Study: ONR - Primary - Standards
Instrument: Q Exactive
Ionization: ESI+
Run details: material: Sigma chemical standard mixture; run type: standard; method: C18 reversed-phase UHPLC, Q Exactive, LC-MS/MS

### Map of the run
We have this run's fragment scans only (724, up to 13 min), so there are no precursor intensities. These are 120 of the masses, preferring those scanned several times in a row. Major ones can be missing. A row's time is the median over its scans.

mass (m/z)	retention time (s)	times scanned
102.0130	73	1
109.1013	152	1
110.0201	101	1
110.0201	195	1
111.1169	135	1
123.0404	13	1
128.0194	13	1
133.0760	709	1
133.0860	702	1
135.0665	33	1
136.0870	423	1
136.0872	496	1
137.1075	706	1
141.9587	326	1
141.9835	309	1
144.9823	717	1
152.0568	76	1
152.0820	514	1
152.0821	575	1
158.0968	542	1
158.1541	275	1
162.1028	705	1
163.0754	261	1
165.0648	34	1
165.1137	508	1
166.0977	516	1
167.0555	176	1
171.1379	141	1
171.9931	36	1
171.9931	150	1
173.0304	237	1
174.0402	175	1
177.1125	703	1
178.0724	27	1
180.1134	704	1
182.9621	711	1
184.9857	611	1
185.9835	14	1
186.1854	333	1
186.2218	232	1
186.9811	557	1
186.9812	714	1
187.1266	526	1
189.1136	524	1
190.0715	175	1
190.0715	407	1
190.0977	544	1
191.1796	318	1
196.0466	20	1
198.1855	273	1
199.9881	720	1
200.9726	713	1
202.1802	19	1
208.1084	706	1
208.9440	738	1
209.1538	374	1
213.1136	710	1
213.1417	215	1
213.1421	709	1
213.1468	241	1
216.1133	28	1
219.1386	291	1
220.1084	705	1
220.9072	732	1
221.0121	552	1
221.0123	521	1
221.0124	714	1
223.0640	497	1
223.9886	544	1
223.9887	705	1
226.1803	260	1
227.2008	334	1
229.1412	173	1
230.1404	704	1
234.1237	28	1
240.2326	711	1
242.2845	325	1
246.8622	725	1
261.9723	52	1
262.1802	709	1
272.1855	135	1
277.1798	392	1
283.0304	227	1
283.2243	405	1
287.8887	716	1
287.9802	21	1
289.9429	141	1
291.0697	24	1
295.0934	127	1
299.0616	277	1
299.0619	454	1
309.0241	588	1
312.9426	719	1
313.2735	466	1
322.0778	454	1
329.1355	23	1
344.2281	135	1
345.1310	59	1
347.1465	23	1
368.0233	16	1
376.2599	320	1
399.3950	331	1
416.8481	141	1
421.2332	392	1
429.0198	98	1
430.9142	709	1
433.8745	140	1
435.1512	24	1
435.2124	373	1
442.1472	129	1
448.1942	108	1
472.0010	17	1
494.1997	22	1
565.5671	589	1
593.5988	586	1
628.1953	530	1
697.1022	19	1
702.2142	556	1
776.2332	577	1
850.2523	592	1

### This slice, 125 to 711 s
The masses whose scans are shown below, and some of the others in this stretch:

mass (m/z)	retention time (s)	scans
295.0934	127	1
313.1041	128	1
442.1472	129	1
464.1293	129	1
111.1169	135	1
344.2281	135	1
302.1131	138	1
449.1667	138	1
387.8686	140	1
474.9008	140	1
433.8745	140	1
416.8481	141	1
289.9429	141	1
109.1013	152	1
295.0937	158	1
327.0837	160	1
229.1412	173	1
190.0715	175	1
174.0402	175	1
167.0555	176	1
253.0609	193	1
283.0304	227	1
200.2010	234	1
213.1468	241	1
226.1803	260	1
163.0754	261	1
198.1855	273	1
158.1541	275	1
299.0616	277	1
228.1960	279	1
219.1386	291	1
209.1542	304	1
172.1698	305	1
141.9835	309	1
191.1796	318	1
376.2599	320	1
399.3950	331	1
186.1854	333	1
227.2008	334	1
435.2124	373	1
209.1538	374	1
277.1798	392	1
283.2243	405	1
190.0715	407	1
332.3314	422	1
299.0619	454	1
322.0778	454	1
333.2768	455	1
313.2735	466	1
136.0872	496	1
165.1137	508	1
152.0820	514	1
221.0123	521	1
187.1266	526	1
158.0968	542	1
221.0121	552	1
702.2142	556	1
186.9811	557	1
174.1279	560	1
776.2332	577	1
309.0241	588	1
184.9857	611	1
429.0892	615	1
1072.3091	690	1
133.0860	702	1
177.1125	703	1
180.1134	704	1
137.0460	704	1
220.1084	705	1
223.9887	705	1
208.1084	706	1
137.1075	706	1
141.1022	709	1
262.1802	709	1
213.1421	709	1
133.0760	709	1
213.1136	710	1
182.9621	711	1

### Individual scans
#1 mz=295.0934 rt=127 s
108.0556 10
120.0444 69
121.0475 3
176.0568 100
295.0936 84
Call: Composition C14H11N6O2+; not identified further. Estimated probability 0.97. Class: Pteridines and derivatives.
Assigned peaks: m/z 295.0936 C14H11N6O2+ (precursor) | m/z 176.0568 C7H6N5O+ (loss of C7H5NO) | m/z 120.0444 C7H6NO+ (loss of C7H5N5O) | m/z 108.0556 C5H6N3+ (loss of C9H5N3O2)

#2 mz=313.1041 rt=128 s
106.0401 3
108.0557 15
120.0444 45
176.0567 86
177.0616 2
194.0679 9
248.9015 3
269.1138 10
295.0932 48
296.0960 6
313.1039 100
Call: Level 2: Pteroic acid | C14H12N6O3 | [M+H]+ | c1(N)nc(=O)c2nc(CNc3ccc(C(=O)O)cc3)cnc2[nH]1. Class: Pteridines and derivatives.
Assigned peaks: m/z 313.1039 C14H13N6O3+ (precursor) | m/z 295.0932 C14H11N6O2+ (loss of H2O) | m/z 194.0679 C7H8N5O2+ (loss of C7H5NO) | m/z 176.0567 C7H6N5O+ (*Cc1cnc2[nH]c(N)nc(=O)c2n1) | m/z 120.0444 C7H6NO+ (loss of C7H7N5O2) | m/z 108.0557 C5H6N3+ | m/z 106.0401 C5H4N3+

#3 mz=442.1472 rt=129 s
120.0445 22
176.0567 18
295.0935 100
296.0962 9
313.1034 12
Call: [M+H]+ of folic acid (C19H19N7O6); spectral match. Nc1nc(=O)c2nc(CNc3ccc(C(=O)NC(CCC(=O)O)C(=O)O)cc3)cnc2[nH]1. Belongs to Organic acids and derivatives > Carboxylic acids and derivatives.
Assigned peaks: m/z 176.0567 C7H6N5O+ (*Cc1cnc2[nH]c(N)nc(=O)c2n1) | m/z 120.0445 C7H6NO+

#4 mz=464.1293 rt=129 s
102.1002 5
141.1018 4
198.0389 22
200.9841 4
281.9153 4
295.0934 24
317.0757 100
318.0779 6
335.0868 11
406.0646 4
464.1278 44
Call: Comes out with scan 3, and together they fit one molecule, C19H19N7O6, as [M+H]+ there and [M+Na]+ here. [M+Na]+, C19H19N7O6, n1c(CNc2ccc(C(=O)NC(CCC(=O)O)C(=O)O)cc2)cnc2[nH]c(N)nc(=O)c12, folic acid [level 2]. (Organic acids and derivatives > Carboxylic acids and derivatives).
Assigned peaks: m/z 464.1278 C19H19N7NaO6+ (precursor) | m/z 335.0868 C14H12N6NaO3+ (loss of C5H7NO3)

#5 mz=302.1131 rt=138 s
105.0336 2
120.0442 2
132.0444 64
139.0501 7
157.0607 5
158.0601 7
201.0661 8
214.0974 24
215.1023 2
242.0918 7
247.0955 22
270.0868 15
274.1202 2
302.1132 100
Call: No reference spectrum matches. Candidate ion formulas, none certain: C15H16N3O4+ 0.53; C11H22NNaO5P+ 0.09. Top candidate: [M+H]+ of C15H15N3O4. Assuming C15H16N3O4+: fragments: 270.0868 C14H12N3O3+, 242.0918 C13H12N3O2+, 214.0974 C12H12N3O+, 201.0661 C11H9N2O2+, 158.0601 C10H8NO+, 157.0607 C6H9N2O3+, 139.0501 C6H7N2O2+, 132.0444 C8H6NO+. Mass differences fit CH4O to 270.0868, C2H4O2 to 242.0918.

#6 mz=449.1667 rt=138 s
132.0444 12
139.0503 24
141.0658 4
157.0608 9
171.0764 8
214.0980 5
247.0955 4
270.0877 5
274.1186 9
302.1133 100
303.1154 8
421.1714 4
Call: Ion C20H25N4O8+, likely [M+H]+ of C20H24N4O8; structure open. Estimated probability 0.77.
Assigned peaks: m/z 302.1133 C15H16N3O4+ (loss of C5H9NO4) | m/z 274.1186 C14H16N3O3+ (loss of C6H9NO5) | m/z 270.0877 C14H12N3O3+ (loss of C6H13NO5) | m/z 214.0980 C12H12N3O+ | m/z 171.0764 C7H11N2O3+ | m/z 157.0608 C6H9N2O3+ | m/z 139.0503 C6H7N2O2+ | m/z 132.0444 C8H6NO+

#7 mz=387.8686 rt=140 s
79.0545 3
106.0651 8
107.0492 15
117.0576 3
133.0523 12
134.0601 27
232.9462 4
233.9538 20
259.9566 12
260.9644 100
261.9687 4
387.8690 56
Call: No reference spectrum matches. No formula scored well.

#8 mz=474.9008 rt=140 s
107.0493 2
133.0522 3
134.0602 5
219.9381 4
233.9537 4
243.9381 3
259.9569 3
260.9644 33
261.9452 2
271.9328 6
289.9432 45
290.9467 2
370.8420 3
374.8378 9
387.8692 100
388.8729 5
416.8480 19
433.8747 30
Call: Likely inorganic or metal-containing ion. Estimated probability 0.80.

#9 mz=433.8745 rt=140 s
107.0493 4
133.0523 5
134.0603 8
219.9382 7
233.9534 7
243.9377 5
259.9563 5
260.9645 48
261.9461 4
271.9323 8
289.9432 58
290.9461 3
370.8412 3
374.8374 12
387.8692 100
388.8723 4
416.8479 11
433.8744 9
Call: Likely inorganic or metal-containing ion. Estimated probability 0.80.

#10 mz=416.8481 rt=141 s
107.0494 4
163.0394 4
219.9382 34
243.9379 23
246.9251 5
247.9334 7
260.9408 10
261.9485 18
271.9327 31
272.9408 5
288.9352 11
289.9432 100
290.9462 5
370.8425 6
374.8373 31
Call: Likely inorganic or metal-containing ion. Estimated probability 0.80.

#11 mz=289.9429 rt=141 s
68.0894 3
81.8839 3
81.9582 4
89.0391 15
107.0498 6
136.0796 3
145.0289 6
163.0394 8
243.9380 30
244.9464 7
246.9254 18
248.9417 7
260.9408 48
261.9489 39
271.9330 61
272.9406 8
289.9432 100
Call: Likely inorganic or metal-containing ion. Estimated probability 0.65.

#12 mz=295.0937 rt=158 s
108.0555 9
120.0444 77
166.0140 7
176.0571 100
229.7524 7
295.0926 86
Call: Composition C14H11N6O2+; not identified further. Estimated probability 0.97. Class: Pteridines and derivatives.
Assigned peaks: m/z 295.0926 C14H11N6O2+ (precursor) | m/z 176.0571 C7H6N5O+ (loss of C7H5NO) | m/z 120.0444 C7H6NO+ (loss of C7H5N5O) | m/z 108.0555 C5H6N3+ (loss of C9H5N3O2)

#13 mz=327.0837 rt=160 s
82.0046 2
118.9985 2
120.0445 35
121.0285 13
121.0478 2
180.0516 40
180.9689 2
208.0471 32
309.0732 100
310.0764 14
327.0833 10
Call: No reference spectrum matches. No formula scored well. Mass differences fit H2O to 309.0732.

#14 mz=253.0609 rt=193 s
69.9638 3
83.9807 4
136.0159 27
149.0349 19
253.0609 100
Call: Tentative composition C14H9N2O3+. Estimated probability 0.52.
Assigned peaks: m/z 253.0609 C14H9N2O3+ (precursor) | m/z 149.0349 C7H5N2O2+ (loss of C7H4O) | m/z 136.0159 C7H4O3+•

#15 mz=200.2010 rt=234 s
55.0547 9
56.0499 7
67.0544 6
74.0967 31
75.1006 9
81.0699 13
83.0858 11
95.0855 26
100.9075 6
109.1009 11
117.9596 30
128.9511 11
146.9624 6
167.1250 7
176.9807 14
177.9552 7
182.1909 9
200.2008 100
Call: Composition C12H26NO+; not identified further. Estimated probability 0.99.
Assigned peaks: m/z 200.2008 C12H26NO+ (precursor) | m/z 182.1909 C12H24N+ (loss of H2O) | m/z 109.1009 C8H13+ | m/z 95.0855 C7H11+ | m/z 83.0858 C6H11+ (loss of C6H15NO) | m/z 81.0699 C6H9+ | m/z 74.0967 C4H12N+ (loss of C8H14O) | m/z 67.0544 C5H7+ | m/z 56.0499 C3H6N+ (loss of C9H20O) | m/z 55.0547 C4H7+ (loss of C8H19NO)

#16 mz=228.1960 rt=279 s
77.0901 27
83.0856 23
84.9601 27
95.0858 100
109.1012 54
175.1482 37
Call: Composition C13H26NO2+; not identified further. Estimated probability 1.00.
Assigned peaks: m/z 175.1482 C13H19+ (loss of 2 H2O + NH3) | m/z 109.1012 C8H13+ (loss of C5H13NO2) | m/z 95.0858 C7H11+ (loss of C6H15NO2) | m/z 83.0856 C6H11+ (loss of C7H15NO2)

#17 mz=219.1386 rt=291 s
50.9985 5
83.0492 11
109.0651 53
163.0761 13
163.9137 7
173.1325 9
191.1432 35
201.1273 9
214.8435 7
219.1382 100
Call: Composition C14H19O2+; not identified further. Estimated probability 1.00.
Assigned peaks: m/z 219.1382 C14H19O2+ (precursor) | m/z 201.1273 C14H17O+ (loss of H2O) | m/z 191.1432 C13H19O+ (loss of CO) | m/z 173.1325 C13H17+ (loss of CH2O2) | m/z 163.0761 C10H11O2+ (loss of C4H8) | m/z 109.0651 C7H9O+ (loss of C7H10O) | m/z 83.0492 C5H7O+ (loss of C9H12O)

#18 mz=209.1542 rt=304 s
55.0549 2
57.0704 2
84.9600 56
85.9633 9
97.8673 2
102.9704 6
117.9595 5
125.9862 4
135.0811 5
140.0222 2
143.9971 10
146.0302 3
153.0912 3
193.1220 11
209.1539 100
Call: Likely inorganic or metal-containing ion. A better scan would help confirm this. Estimated probability 0.78.

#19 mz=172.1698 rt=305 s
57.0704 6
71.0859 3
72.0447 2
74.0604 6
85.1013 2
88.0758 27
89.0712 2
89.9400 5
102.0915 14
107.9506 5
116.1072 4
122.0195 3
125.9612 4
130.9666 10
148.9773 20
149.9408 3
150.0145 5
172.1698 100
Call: Ion C10H22NO+, likely [M+H]+ of C10H21NO; structure open. Estimated probability 0.99.
Possible structures for C10H21NO [M+H]+ (probability): Decanamide, CCCCCCCCCC(N)=O (48%) | something else (52%)
Assigned peaks: m/z 172.1698 C10H22NO+ (precursor) | m/z 116.1072 C6H14NO+ (loss of C4H8) | m/z 102.0915 C5H12NO+ (loss of C5H10) | m/z 88.0758 C4H10NO+ (loss of C6H12) | m/z 85.1013 C6H13+ (loss of C4H9NO) | m/z 74.0604 C3H8NO+ (loss of C7H14) | m/z 72.0447 C3H6NO+ (loss of C7H16) | m/z 71.0859 C5H11+ (loss of C5H11NO) | m/z 57.0704 C4H9+ (loss of C6H13NO)

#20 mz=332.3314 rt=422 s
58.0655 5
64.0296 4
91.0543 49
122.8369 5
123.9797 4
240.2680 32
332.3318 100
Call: Composition C23H42N+; not identified further. Estimated probability 1.00. Class: Benzene and substituted derivatives.
Assigned peaks: m/z 332.3318 C23H42N+ (precursor) | m/z 240.2680 C16H34N+ (loss of C7H8) | m/z 91.0543 C7H7+ | m/z 58.0655 C3H8N+

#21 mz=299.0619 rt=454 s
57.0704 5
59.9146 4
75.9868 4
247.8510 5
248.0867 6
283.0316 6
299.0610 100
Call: Likely metal adduct ion. A better scan would help confirm this. Estimated probability 0.73.

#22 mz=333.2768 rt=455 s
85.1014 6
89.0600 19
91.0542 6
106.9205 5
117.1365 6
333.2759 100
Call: Tentatively the lipid FA 18:1 ethyl ester (C20H38O2, [M+Na]+). Estimated probability 0.52.
Assigned peaks: m/z 333.2759 C20H38NaO2+ (precursor) | m/z 91.0542 C7H7+ | m/z 85.1014 C6H13+

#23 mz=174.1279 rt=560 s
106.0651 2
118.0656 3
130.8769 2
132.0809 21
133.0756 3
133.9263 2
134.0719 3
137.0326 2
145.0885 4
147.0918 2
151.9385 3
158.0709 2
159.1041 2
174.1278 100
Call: Ion C12H16N+, likely [M+H]+ of C12H15N; structure open. Estimated probability 0.93.
Possible structures for C12H15N [M+H]+ (probability): 2,2,4-Trimethyl-1,2-dihydroquinoline, CC1=CC(C)(C)Nc2ccccc21 (39%) | 6-(3-methylphenyl)-2,3,4,5-tetrahydropyridine, Cc1cccc(C2=NCCCC2)c1 (3%) | something else (58%)
Assigned peaks: m/z 174.1278 C12H16N+ (precursor) | m/z 159.1041 C11H13N+• | m/z 145.0885 C10H11N+• | m/z 132.0809 C9H10N+ (loss of C3H6) | m/z 118.0656 C8H8N+ (loss of C4H8) | m/z 106.0651 C7H8N+ (loss of C5H8)

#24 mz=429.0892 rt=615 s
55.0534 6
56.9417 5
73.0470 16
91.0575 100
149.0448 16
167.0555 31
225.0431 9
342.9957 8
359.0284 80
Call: Likely siloxane background ion. Estimated probability 0.95.

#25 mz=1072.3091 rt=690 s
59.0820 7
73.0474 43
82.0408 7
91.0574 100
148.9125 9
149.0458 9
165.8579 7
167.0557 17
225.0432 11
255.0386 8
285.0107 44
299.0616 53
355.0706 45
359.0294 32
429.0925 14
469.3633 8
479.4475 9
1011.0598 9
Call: Likely siloxane background ion. Estimated probability 0.95.

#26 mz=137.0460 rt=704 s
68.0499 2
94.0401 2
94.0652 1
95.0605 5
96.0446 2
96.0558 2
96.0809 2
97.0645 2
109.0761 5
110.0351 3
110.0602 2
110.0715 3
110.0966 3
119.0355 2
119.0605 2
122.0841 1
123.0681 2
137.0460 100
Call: Ion C5H5N4O+, likely [M+H]+ of C5H4N4O; structure open.

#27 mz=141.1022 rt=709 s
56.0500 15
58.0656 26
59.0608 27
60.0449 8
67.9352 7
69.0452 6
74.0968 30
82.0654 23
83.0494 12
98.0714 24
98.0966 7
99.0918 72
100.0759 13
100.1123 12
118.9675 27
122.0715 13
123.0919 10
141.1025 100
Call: Composition C7H13N2O+; not identified further. Estimated probability 1.00.
Assigned peaks: m/z 141.1025 C7H13N2O+ (precursor) | m/z 123.0919 C7H11N2+ (loss of H2O) | m/z 100.0759 C5H10NO+ (loss of C2H3N) | m/z 99.0918 C5H11N2+ (loss of C2H2O) | m/z 98.0966 C6H12N+ (loss of HNCO) | m/z 83.0494 C5H7O+ (loss of C2H6N2) | m/z 82.0654 C5H8N+ (loss of C2H5NO) | m/z 74.0968 C4H12N+ (loss of C3HNO) | m/z 69.0452 C3H5N2+ (loss of C4H8O) | m/z 60.0449 C2H6NO+ (loss of C5H7N) | m/z 59.0608 C2H7N2+ (loss of C5H6O) | m/z 58.0656 C3H8N+ (loss of C4H5NO) | m/z 56.0500 C3H6N+ (loss of C4H7NO)

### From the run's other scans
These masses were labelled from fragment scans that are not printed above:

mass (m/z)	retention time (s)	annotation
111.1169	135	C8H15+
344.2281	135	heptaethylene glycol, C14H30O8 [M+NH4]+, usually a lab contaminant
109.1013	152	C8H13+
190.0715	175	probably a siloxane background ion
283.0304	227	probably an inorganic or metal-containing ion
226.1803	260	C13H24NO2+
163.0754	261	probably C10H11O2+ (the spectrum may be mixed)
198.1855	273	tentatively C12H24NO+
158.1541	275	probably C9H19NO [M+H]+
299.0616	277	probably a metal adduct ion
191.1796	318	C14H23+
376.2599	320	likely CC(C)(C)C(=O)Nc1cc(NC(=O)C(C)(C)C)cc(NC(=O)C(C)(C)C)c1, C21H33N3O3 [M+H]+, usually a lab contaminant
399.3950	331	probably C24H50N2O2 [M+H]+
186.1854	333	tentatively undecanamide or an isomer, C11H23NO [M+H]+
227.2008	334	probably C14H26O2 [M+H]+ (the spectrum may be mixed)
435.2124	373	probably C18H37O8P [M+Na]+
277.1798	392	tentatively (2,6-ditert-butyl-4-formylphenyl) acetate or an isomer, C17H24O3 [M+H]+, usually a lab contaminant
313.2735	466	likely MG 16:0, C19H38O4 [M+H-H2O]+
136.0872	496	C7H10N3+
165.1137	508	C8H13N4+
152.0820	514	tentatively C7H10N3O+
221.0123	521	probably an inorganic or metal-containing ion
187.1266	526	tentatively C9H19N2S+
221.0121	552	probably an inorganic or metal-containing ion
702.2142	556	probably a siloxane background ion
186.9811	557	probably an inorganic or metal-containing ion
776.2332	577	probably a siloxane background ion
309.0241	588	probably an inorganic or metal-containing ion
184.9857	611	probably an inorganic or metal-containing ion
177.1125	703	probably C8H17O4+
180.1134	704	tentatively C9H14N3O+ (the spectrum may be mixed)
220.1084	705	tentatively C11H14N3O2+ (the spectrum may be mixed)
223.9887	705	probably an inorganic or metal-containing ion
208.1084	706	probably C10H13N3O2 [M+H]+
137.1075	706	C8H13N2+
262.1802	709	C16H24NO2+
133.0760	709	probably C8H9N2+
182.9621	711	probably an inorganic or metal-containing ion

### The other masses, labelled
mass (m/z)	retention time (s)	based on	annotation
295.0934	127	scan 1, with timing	probably [M+H-H2O]+ of the molecule that gives 313.1041 (putatively Pteroic acid)
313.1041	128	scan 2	putatively Pteroic acid, C14H12N6O3 [M+H]+
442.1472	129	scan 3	putatively folic acid, C19H19N7O6 [M+H]+
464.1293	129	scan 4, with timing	probably [M+Na]+ of the molecule that gives 442.1472 (putatively folic acid)
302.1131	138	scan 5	unlabelled
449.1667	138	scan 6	probably C20H24N4O8 [M+H]+
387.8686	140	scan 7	unlabelled
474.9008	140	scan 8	probably an inorganic or metal-containing ion
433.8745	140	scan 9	probably an inorganic or metal-containing ion
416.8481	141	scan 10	probably an inorganic or metal-containing ion
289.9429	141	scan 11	probably an inorganic or metal-containing ion
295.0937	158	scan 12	C14H11N6O2+
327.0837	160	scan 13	unlabelled
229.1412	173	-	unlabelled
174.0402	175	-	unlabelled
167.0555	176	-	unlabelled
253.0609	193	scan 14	tentatively C14H9N2O3+
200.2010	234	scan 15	C12H26NO+
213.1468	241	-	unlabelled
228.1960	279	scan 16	C13H26NO2+
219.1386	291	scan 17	C14H19O2+
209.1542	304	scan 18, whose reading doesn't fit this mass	unlabelled
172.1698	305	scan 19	probably C10H21NO [M+H]+
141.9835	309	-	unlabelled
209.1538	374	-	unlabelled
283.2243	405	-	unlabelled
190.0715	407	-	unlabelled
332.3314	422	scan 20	C23H42N+
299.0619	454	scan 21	probably a metal adduct ion
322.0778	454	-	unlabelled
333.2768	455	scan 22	tentatively FA 18:1 ethyl ester, C20H38O2 [M+Na]+
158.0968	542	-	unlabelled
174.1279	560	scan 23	probably C12H15N [M+H]+
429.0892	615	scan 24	probably a siloxane background ion
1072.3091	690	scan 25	probably a siloxane background ion
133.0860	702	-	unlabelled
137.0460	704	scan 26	probably C5H4N4O [M+H]+
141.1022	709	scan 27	C7H13N2O+
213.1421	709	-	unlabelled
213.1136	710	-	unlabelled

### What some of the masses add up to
- At 128 s, 2 masses probably come from one molecule, putatively Pteroic acid (C14H12N6O3): 313.1041 [M+H]+ and 295.0934 [M+H-H2O]+.
- At 129 s, 2 masses probably come from one molecule, putatively folic acid (C19H19N7O6): 442.1472 [M+H]+ and 464.1293 [M+Na]+.